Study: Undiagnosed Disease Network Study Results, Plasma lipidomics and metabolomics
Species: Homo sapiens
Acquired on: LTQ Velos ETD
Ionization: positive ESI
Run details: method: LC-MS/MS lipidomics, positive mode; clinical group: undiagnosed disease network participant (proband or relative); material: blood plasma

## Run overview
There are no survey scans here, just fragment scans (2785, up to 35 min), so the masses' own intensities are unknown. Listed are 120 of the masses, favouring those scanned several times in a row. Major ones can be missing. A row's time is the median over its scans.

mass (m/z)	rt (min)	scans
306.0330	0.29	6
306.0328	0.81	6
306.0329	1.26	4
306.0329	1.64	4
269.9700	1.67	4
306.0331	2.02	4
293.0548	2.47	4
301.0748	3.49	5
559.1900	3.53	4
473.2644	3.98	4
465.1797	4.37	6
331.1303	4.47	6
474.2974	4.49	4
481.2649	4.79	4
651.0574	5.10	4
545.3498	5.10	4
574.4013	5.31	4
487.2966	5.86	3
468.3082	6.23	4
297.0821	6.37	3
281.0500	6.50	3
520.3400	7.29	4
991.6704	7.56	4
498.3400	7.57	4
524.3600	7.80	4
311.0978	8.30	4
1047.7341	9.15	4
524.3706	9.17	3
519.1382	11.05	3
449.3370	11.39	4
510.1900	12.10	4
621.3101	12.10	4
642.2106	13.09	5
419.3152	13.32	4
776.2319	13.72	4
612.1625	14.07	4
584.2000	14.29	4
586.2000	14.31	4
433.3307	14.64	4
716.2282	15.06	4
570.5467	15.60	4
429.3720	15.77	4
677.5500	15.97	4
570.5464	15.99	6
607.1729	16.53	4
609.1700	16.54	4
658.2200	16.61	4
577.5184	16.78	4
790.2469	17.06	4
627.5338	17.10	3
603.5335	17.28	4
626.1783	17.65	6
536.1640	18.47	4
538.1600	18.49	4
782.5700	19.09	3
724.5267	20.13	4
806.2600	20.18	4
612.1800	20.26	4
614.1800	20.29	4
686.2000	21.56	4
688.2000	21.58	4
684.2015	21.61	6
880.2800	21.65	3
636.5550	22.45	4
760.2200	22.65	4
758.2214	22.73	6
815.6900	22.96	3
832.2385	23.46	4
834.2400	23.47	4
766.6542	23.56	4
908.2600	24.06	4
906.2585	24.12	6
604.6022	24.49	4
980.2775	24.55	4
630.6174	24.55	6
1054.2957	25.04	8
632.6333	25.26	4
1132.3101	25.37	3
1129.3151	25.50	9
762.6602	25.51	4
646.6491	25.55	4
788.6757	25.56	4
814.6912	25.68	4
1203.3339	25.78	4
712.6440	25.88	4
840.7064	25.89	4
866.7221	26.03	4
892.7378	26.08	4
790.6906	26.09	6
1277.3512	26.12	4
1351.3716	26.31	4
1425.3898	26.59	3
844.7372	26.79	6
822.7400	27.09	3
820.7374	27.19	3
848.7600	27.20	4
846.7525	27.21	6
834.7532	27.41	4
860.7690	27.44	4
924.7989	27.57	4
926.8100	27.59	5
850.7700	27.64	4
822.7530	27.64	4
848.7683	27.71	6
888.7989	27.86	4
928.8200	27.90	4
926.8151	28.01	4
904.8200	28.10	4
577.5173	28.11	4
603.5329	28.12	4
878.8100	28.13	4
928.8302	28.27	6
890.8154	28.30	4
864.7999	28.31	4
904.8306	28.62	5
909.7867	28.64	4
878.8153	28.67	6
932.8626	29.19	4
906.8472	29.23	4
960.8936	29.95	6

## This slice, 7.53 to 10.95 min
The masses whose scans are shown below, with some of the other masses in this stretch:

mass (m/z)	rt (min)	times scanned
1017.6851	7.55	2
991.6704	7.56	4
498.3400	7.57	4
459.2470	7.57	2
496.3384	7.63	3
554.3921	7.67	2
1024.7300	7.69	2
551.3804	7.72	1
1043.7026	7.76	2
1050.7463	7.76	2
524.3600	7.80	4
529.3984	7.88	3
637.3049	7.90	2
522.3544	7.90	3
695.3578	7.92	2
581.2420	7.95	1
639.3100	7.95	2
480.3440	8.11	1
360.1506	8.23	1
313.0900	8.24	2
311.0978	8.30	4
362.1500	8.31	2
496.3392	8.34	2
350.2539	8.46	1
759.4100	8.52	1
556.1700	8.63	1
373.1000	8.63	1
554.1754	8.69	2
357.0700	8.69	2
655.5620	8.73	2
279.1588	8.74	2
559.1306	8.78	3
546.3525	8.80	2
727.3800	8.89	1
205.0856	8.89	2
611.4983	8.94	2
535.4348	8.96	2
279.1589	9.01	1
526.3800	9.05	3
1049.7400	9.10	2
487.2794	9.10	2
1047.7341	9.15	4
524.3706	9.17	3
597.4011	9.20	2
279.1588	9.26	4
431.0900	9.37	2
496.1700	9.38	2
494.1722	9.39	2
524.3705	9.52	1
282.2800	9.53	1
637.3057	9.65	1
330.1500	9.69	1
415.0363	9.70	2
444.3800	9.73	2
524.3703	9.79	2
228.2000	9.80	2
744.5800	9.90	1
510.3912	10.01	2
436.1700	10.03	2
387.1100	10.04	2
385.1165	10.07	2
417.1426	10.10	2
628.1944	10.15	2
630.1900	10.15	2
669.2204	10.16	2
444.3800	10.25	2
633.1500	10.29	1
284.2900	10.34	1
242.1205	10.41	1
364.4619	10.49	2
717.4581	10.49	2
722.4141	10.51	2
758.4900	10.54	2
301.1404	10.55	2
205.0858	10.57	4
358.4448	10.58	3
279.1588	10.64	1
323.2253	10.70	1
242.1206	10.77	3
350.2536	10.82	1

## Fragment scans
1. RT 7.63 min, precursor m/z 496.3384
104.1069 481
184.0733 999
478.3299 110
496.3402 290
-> Fragments are those of a lysophosphatidylcholine. Mass fits LPC 16:0, C24H50NO7P, as [M+H]+.
Peak assignments:
  m/z 104.1069 C5H14NO+
  m/z 184.0733 C5H15NO4P+
  m/z 478.3299 C24H49NO6P+ loss of H2O
  m/z 496.3402 C24H51NO7P+ precursor

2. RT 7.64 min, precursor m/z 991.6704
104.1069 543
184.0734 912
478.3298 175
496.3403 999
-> Appears at about the same time as scan 1, and together they fit one molecule, C24H50NO7P, as [M+H]+ there and [2M+H]+ here. That would make the ion C48H101N2O14P2+.
Peak assignments:
  m/z 104.1069 C5H14NO+
  m/z 184.0734 C5H15NO4P+

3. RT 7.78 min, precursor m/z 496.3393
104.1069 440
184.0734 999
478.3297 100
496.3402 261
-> LPC 16:0, C24H50NO7P, [M+H]+; lysophosphatidylcholine by its class-specific fragments.
Peak assignments:
  m/z 104.1069 C5H14NO+
  m/z 184.0734 C5H15NO4P+
  m/z 478.3297 C24H49NO6P+ loss of H2O
  m/z 496.3402 C24H51NO7P+ precursor

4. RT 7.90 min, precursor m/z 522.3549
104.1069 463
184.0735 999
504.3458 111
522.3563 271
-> lysophosphatidylcholine; LPC 18:1; C26H52NO7P; [M+H]+.
Peak assignments:
  m/z 104.1069 C5H14NO+
  m/z 184.0735 C5H15NO4P+
  m/z 504.3458 C26H51NO6P+ loss of H2O
  m/z 522.3563 C26H53NO7P+ precursor

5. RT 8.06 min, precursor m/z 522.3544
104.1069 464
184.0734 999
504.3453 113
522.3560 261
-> lysophosphatidylcholine; LPC 18:1; C26H52NO7P; [M+H]+.
Peak assignments:
  m/z 104.1069 C5H14NO+
  m/z 184.0734 C5H15NO4P+
  m/z 504.3453 C26H51NO6P+ loss of H2O
  m/z 522.3560 C26H53NO7P+ precursor

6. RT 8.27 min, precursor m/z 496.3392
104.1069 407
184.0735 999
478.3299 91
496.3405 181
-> Lipid: LPC 16:0 (C24H50NO7P, [M+H]+).
Peak assignments:
  m/z 104.1069 C5H14NO+
  m/z 184.0735 C5H15NO4P+
  m/z 478.3299 C24H49NO6P+ loss of H2O
  m/z 496.3405 C24H51NO7P+ precursor

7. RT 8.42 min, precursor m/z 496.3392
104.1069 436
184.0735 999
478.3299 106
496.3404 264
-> Fragments are those of a lysophosphatidylcholine. Mass fits LPC 16:0, C24H50NO7P, as [M+H]+.
Peak assignments:
  m/z 104.1069 C5H14NO+
  m/z 184.0735 C5H15NO4P+
  m/z 478.3299 C24H49NO6P+ loss of H2O
  m/z 496.3404 C24H51NO7P+ precursor

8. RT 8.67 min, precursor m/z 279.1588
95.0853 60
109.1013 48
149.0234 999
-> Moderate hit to Dibutyl phthalate, O(CCCC)C(=O)c1ccccc1C(=O)OCCCC; C16H22O4 as [M+H]+. The formula is firmer than the structure. Belongs to Benzenoids / Benzene and substituted derivatives.
Peak assignments:
  m/z 95.0853 C7H11+
  m/z 109.1013 C8H13+
  m/z 149.0234 C8H5O3+

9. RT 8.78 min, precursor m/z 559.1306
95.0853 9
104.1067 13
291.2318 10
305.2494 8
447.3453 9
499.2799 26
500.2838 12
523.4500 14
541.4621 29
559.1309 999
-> Fragments with one fitting formula: 104.1067 C5H14NO+, 95.0853 C7H11+. Often a marker: 104.1067 (choline); isomers are possible.

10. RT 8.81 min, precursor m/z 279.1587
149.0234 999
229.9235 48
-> Likely formula C16H22O4 ([M+H]+, ion C16H23O4+). (p = 0.92). Likely class: Benzene and substituted derivatives.
Peak assignments:
  m/z 149.0234 C8H5O3+

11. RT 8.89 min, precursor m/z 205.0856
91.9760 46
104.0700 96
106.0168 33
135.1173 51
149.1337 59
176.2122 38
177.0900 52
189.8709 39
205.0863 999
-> Ion formula C12H13O3+; adduct and structure open. A better scan would help confirm this.

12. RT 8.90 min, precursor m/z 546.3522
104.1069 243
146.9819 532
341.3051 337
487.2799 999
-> LPC 18:0, C26H54NO7P, [M+Na]+ (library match). Belongs to lysophosphatidylcholine.
Peak assignments:
  m/z 104.1069 C5H14NO+
  m/z 146.9819 C2H5NaO4P+
  m/z 341.3051 C21H41O3+
  m/z 487.2799 C23H45NaO7P+ loss of C3H9N

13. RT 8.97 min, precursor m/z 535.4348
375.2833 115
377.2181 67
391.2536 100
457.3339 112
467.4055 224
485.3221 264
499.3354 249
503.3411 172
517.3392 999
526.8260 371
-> Best ion formula, uncertain: C33H59O5+. A better scan would help confirm this. Much of the strong signal is not assigned to this ion.

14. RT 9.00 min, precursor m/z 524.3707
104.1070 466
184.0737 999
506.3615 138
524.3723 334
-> Level 3: LPC 18:0 | C26H54NO7P | [M+H]+.
Peak assignments:
  m/z 104.1070 C5H14NO+
  m/z 184.0737 C5H15NO4P+
  m/z 506.3615 C26H53NO6P+ loss of H2O
  m/z 524.3723 C26H55NO7P+ precursor

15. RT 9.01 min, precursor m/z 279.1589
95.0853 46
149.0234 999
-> Likely formula C16H22O4 ([M+H]+, ion C16H23O4+). (p = 0.96). Likely class: Benzene and substituted derivatives.
Peak assignments:
  m/z 95.0853 C7H11+
  m/z 149.0234 C8H5O3+

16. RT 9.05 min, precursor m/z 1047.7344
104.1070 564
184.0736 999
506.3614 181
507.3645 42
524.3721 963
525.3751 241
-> Appears at about the same time as scan 14, and the two masses fit one molecule, C26H54NO7P, as [M+H]+ there and [2M+H]+ here. So this ion is probably C52H109N2O14P2+.
Peak assignments:
  m/z 104.1070 C5H14NO+
  m/z 184.0736 C5H15NO4P+

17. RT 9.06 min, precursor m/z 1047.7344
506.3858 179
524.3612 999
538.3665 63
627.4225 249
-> Elutes with scan 14, and together they fit one molecule, C26H54NO7P, as [M+H]+ there and [2M+H]+ here. The ion is then C52H109N2O14P2+.

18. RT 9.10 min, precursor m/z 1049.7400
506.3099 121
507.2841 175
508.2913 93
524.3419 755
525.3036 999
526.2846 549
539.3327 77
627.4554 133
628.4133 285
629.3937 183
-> Best ion formula, uncertain: C52H109N2O14P2+. The selected precursor is its M+2 isotope peak.

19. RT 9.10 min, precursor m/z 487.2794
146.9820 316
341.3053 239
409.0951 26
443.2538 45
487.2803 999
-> Likely formula C23H45O7P ([M+Na]+, ion C23H45NaO7P+). (p = 0.90). Likely class: Glycerophospholipids.
Peak assignments:
  m/z 146.9820 C2H5NaO4P+
  m/z 341.3053 C21H41O3+
  m/z 443.2538 C21H41NaO6P+ loss of C2H4O
  m/z 487.2803 C23H45NaO7P+ precursor
Structure candidates for C23H45O7P [M+Na]+, most likely first:
  CCCCCCCCCCCCCCCCCC(=O)OCC(O)COP1(=O)OCCO1 (in silico), p=0.19
  other, p=0.81

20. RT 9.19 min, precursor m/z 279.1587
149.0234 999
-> [M+H]+ of C16H22O4; a weak lead is Dibutyl phthalate, CCCCOC(=O)c1ccccc1C(=O)OCCCC or something close to it. (p = 0.51). Likely class: Benzene and substituted derivatives.
Peak assignments:
  m/z 149.0234 C8H5O3+

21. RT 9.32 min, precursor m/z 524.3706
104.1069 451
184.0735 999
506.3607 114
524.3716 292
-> Fragments are those of a lysophosphatidylcholine. Mass fits LPC 18:0, C26H54NO7P, as [M+H]+.
Peak assignments:
  m/z 104.1069 C5H14NO+
  m/z 184.0735 C5H15NO4P+
  m/z 506.3607 C26H53NO6P+ loss of H2O
  m/z 524.3716 C26H55NO7P+ precursor

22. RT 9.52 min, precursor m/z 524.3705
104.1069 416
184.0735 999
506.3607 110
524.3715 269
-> LPC 18:0, C26H54NO7P, [M+H]+; lysophosphatidylcholine by its class-specific fragments.
Peak assignments:
  m/z 104.1069 C5H14NO+
  m/z 184.0735 C5H15NO4P+
  m/z 506.3607 C26H53NO6P+ loss of H2O
  m/z 524.3715 C26H55NO7P+ precursor

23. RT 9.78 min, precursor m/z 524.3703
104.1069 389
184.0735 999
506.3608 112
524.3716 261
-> Lipid: LPC 18:0 (C26H54NO7P, [M+H]+).
Peak assignments:
  m/z 104.1069 C5H14NO+
  m/z 184.0735 C5H15NO4P+
  m/z 506.3608 C26H53NO6P+ loss of H2O
  m/z 524.3716 C26H55NO7P+ precursor

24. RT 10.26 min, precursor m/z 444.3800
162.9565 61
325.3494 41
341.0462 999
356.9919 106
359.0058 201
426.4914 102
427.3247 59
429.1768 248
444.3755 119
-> Likely siloxane background ion. A better scan would help confirm this. (p = 0.93)

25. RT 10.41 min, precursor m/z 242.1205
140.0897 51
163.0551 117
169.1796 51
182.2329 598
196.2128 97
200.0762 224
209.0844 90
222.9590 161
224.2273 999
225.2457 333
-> Best ion formula, uncertain: C12H20NO2S+. A better scan would help confirm this. Much of the strong signal is not assigned to this ion.

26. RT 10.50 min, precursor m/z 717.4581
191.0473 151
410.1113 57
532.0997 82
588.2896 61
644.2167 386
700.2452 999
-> Best ion formula, uncertain: C42H61N4O6+. A better scan would help confirm this. Much of the strong signal is not assigned to this ion.

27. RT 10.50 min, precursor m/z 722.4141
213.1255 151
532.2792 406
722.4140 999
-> Tentatively Antioxidant TH-1790, Cc1cc(C(C)(C)C)c(O)c(C)c1Cn1c(=O)n(Cc2c(C)cc(C(C)(C)C)c(O)c2C)c(=O)n(Cc2c(C)cc(C(C)(C)C)c(O)c2C)c1=O (C42H57N3O6, [M+Na]+). (p = 0.57). Likely class: Benzene and substituted derivatives.
Peak assignments:
  m/z 213.1255 C13H18NaO+
  m/z 722.4140 C42H57N3NaO6+ precursor
Structure candidates for C42H57N3O6 [M+Na]+, most likely first:
  Antioxidant TH-1790, Cc1cc(C(C)(C)C)c(O)c(C)c1Cn1c(=O)n(Cc2c(C)cc(C(C)(C)C)c(O)c2C)c(=O)n(Cc2c(C)cc(C(C)(C)C)c(O)c2C)c1=O, p=0.57
  CCc1cc(Cn2c(=O)n(Cc3cc(CC)c(O)c(C(C)(C)C)c3)c(=O)n(Cc3cc(CC)c(O)c(C(C)(C)C)c3)c2=O)cc(C(C)(C)C)c1O, p=0.04
  CC(C)c1cc(Cn2c(=O)n(Cc3cc(C(C)C)c(O)c(C(C)C)c3)c(=O)n(Cc3cc(C(C)C)c(O)c(C(C)C)c3)c2=O)cc(C(C)C)c1O, p=0.04
  other, p=0.35

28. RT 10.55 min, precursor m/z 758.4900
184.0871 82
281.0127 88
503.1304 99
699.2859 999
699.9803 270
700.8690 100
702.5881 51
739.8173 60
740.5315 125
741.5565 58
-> Ion formula C38H74NNaO10P+; adduct and structure open. A better scan would help confirm this. Much of the strong signal is not assigned to this ion.

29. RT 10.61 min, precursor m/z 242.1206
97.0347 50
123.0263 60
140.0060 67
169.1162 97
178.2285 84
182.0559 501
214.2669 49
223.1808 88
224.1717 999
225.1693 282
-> Best ion formula, uncertain: C12H20NO2S+. A better scan would help confirm this. Much of the strong signal is not assigned to this ion.

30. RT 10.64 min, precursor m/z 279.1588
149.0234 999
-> Likely formula C16H22O4 ([M+H]+, ion C16H23O4+). (p = 0.95). Likely class: Benzene and substituted derivatives.
Peak assignments:
  m/z 149.0234 C8H5O3+

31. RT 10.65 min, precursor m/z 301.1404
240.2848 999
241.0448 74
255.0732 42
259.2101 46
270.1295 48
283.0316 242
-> Best ion formula, uncertain: C16H22NaO4+. A better scan would help confirm this. Much of the strong signal is not assigned to this ion.

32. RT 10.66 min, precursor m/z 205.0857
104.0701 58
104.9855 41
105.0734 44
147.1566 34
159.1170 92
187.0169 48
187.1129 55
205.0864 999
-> Best ion formula, uncertain: C12H13O3+. A better scan would help confirm this.

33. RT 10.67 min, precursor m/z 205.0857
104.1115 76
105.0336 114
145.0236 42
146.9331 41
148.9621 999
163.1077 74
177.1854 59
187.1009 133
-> Best ion formula, uncertain: C12H13O3+. A better scan would help confirm this. Much of the strong signal is not assigned to this ion.

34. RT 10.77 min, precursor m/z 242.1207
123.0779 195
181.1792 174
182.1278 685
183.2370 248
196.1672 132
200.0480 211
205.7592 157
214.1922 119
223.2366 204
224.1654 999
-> Best ion formula, uncertain: C12H20NO2S+. A better scan would help confirm this. Much of the strong signal is not assigned to this ion.

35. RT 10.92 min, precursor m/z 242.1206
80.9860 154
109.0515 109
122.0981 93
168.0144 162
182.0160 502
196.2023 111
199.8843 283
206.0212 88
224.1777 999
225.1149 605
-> Best ion formula, uncertain: C12H20NO2S+. A better scan would help confirm this. Much of the strong signal is not assigned to this ion.

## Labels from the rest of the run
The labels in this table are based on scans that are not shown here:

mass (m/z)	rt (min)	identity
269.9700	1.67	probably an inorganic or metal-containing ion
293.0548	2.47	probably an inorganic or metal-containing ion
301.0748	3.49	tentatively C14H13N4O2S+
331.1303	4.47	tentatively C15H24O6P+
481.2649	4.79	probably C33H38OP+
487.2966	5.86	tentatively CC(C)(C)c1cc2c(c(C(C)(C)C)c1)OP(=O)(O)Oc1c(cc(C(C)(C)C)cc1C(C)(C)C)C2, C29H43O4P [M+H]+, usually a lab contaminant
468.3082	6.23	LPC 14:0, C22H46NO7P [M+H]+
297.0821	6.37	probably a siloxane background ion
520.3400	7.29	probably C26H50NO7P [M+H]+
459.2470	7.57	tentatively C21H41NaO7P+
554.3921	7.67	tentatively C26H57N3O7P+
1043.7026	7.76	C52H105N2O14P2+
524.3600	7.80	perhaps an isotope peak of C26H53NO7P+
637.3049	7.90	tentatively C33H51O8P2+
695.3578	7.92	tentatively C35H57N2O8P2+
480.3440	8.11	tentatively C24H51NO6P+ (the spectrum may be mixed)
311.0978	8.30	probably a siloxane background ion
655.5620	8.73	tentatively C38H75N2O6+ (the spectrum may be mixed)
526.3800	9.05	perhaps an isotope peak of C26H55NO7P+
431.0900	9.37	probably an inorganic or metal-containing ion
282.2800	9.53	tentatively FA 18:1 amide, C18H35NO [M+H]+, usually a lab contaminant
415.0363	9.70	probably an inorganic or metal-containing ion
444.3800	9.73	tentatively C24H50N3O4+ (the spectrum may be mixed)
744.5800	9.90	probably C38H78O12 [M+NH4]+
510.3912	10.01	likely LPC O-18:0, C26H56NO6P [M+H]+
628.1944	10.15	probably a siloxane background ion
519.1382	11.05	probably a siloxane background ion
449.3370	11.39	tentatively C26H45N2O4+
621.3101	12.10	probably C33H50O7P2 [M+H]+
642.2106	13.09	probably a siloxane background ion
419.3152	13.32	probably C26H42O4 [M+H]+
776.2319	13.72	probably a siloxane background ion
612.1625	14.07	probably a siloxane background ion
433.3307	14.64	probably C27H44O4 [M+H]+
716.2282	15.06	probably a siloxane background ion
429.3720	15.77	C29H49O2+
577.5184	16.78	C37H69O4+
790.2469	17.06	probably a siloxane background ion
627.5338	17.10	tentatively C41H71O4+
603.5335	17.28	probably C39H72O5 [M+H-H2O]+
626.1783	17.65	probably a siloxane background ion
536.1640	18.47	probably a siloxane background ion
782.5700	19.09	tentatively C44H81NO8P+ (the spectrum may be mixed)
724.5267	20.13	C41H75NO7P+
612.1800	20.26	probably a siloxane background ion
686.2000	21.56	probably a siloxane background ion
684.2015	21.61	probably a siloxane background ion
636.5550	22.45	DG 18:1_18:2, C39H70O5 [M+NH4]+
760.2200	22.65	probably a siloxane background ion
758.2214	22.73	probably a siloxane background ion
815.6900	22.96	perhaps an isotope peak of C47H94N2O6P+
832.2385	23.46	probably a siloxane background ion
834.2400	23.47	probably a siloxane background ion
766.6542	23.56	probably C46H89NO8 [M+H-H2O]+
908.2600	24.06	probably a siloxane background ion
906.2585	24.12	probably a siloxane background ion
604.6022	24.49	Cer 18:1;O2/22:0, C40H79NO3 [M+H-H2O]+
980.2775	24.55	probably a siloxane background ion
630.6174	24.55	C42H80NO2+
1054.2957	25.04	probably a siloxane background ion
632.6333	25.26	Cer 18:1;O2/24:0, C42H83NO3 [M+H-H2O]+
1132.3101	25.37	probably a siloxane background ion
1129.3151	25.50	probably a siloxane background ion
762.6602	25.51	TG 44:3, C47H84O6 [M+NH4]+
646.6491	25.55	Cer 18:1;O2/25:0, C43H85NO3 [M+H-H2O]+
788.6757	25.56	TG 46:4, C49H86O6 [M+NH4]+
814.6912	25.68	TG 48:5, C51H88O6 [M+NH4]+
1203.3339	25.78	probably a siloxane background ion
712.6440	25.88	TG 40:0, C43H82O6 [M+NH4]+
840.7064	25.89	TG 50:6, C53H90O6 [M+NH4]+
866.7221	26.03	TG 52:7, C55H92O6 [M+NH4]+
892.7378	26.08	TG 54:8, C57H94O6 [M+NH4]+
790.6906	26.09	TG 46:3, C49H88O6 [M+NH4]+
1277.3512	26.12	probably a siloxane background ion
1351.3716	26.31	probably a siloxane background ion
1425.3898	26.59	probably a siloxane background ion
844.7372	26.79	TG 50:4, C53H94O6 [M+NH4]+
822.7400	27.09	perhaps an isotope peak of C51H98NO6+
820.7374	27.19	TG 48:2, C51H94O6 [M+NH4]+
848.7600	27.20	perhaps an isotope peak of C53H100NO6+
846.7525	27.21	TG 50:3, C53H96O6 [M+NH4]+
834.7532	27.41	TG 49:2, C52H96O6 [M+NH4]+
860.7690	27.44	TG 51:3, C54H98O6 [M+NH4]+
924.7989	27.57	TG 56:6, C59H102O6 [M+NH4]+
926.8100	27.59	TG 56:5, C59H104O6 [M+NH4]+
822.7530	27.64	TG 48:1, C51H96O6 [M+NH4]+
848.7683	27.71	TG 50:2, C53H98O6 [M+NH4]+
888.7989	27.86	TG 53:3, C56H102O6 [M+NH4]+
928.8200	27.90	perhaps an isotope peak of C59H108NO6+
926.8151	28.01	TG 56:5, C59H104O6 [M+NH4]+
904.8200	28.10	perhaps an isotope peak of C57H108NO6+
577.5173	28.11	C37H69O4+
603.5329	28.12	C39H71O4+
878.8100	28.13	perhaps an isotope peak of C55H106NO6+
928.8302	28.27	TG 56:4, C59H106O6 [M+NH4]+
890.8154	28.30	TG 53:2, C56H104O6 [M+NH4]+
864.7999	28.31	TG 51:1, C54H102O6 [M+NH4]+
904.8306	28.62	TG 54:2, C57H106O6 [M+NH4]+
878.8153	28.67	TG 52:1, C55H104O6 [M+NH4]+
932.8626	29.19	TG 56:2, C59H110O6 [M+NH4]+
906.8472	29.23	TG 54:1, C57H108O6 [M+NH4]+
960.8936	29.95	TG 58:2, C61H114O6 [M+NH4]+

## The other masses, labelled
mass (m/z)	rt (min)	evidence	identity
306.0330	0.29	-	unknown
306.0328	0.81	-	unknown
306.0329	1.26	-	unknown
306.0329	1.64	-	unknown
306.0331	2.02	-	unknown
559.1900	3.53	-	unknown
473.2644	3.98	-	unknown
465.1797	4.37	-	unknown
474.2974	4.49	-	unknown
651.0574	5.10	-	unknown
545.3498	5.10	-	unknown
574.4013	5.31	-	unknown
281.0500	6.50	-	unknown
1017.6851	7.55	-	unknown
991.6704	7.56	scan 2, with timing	probably [2M+H]+ of the molecule that gives 496.3384 (LPC 16:0)
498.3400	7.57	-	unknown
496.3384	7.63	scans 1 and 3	LPC 16:0, C24H50NO7P [M+H]+
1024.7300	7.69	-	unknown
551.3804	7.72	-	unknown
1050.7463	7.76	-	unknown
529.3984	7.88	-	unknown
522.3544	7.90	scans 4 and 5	LPC 18:1, C26H52NO7P [M+H]+
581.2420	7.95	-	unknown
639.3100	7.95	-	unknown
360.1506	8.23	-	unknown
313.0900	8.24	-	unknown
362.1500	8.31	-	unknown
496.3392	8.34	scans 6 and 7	LPC 16:0, C24H50NO7P [M+H]+
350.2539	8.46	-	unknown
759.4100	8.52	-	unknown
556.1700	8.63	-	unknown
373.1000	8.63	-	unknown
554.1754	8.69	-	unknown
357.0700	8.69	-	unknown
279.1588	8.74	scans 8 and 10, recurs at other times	tentatively Dibutyl phthalate or an isomer, C16H22O4 [M+H]+, usually a lab contaminant (perhaps background, or a peak's tail)
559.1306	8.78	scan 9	unknown
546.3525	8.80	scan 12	putatively LPC 18:0, C26H54NO7P [M+Na]+
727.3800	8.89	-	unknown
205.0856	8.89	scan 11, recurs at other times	probably C12H13O3+ (perhaps background, or a peak's tail)
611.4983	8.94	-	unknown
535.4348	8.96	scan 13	tentatively C33H59O5+ (the spectrum may be mixed)
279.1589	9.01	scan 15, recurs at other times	probably C16H22O4 [M+H]+ (perhaps background, or a peak's tail)
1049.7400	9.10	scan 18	perhaps an isotope peak of C52H109N2O14P2+
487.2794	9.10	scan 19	probably C23H45O7P [M+Na]+
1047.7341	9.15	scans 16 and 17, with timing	probably [2M+H]+ of the molecule that gives 524.3706 (LPC 18:0)
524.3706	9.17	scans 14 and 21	LPC 18:0, C26H54NO7P [M+H]+
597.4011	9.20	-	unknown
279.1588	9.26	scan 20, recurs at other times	tentatively Dibutyl phthalate or an isomer, C16H22O4 [M+H]+, usually a lab contaminant (perhaps background, or a peak's tail)
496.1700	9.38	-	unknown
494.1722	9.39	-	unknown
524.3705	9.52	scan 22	LPC 18:0, C26H54NO7P [M+H]+
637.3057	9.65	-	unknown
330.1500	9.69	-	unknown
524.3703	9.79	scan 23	LPC 18:0, C26H54NO7P [M+H]+
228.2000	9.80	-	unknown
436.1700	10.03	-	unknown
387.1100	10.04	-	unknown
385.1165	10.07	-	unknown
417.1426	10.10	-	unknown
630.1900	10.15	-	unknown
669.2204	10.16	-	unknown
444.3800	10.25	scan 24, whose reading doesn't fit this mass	unknown
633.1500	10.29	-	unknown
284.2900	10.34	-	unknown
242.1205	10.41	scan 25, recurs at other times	tentatively C12H20NO2S+ (the spectrum may be mixed) (perhaps background, or a peak's tail)
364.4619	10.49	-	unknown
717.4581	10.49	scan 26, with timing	probably [M+NH4]+ of the molecule that gives 722.4141 (tentatively Antioxidant TH-1790), usually a lab contaminant
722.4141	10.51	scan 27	tentatively Antioxidant TH-1790, C42H57N3O6 [M+Na]+, usually a lab contaminant
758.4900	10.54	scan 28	probably C38H74NNaO10P+ (the spectrum may be mixed)
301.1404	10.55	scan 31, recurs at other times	tentatively C16H22NaO4+ (the spectrum may be mixed) (perhaps background, or a peak's tail)
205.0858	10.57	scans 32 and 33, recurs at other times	tentatively C12H13O3+ (perhaps background, or a peak's tail)
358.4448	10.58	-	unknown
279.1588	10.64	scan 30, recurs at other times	probably C16H22O4 [M+H]+ (perhaps background, or a peak's tail)
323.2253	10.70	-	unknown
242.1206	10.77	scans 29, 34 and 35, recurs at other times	tentatively C12H20NO2S+ (the spectrum may be mixed) (perhaps background, or a peak's tail)
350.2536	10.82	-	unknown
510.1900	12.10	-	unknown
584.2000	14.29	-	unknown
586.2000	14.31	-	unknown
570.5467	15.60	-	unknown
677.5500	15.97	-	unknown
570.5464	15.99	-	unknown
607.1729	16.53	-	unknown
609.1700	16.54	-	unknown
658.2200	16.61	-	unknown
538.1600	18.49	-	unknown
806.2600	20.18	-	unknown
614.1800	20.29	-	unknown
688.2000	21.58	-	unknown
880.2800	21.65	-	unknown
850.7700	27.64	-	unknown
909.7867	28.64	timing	probably [M+Na]+ of the molecule that gives 904.8306 (TG 54:2)

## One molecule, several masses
- At 7.63 min, 2 masses probably come from one molecule, LPC 16:0 (C24H50NO7P): 496.3384 [M+H]+ and 991.6704 [2M+H]+.
- At 9.17 min, 2 masses probably come from one molecule, LPC 18:0 (C26H54NO7P): 524.3706 [M+H]+ and 1047.7341 [2M+H]+.
- At 10.51 min, 2 masses probably come from one molecule, tentatively Antioxidant TH-1790 (C42H57N3O6), usually a lab contaminant: 722.4141 [M+Na]+ and 717.4581 [M+NH4]+.
- At 28.62 min, 2 masses probably come from one molecule, TG 54:2 (C57H106O6): 904.8306 [M+NH4]+ and 909.7867 [M+Na]+.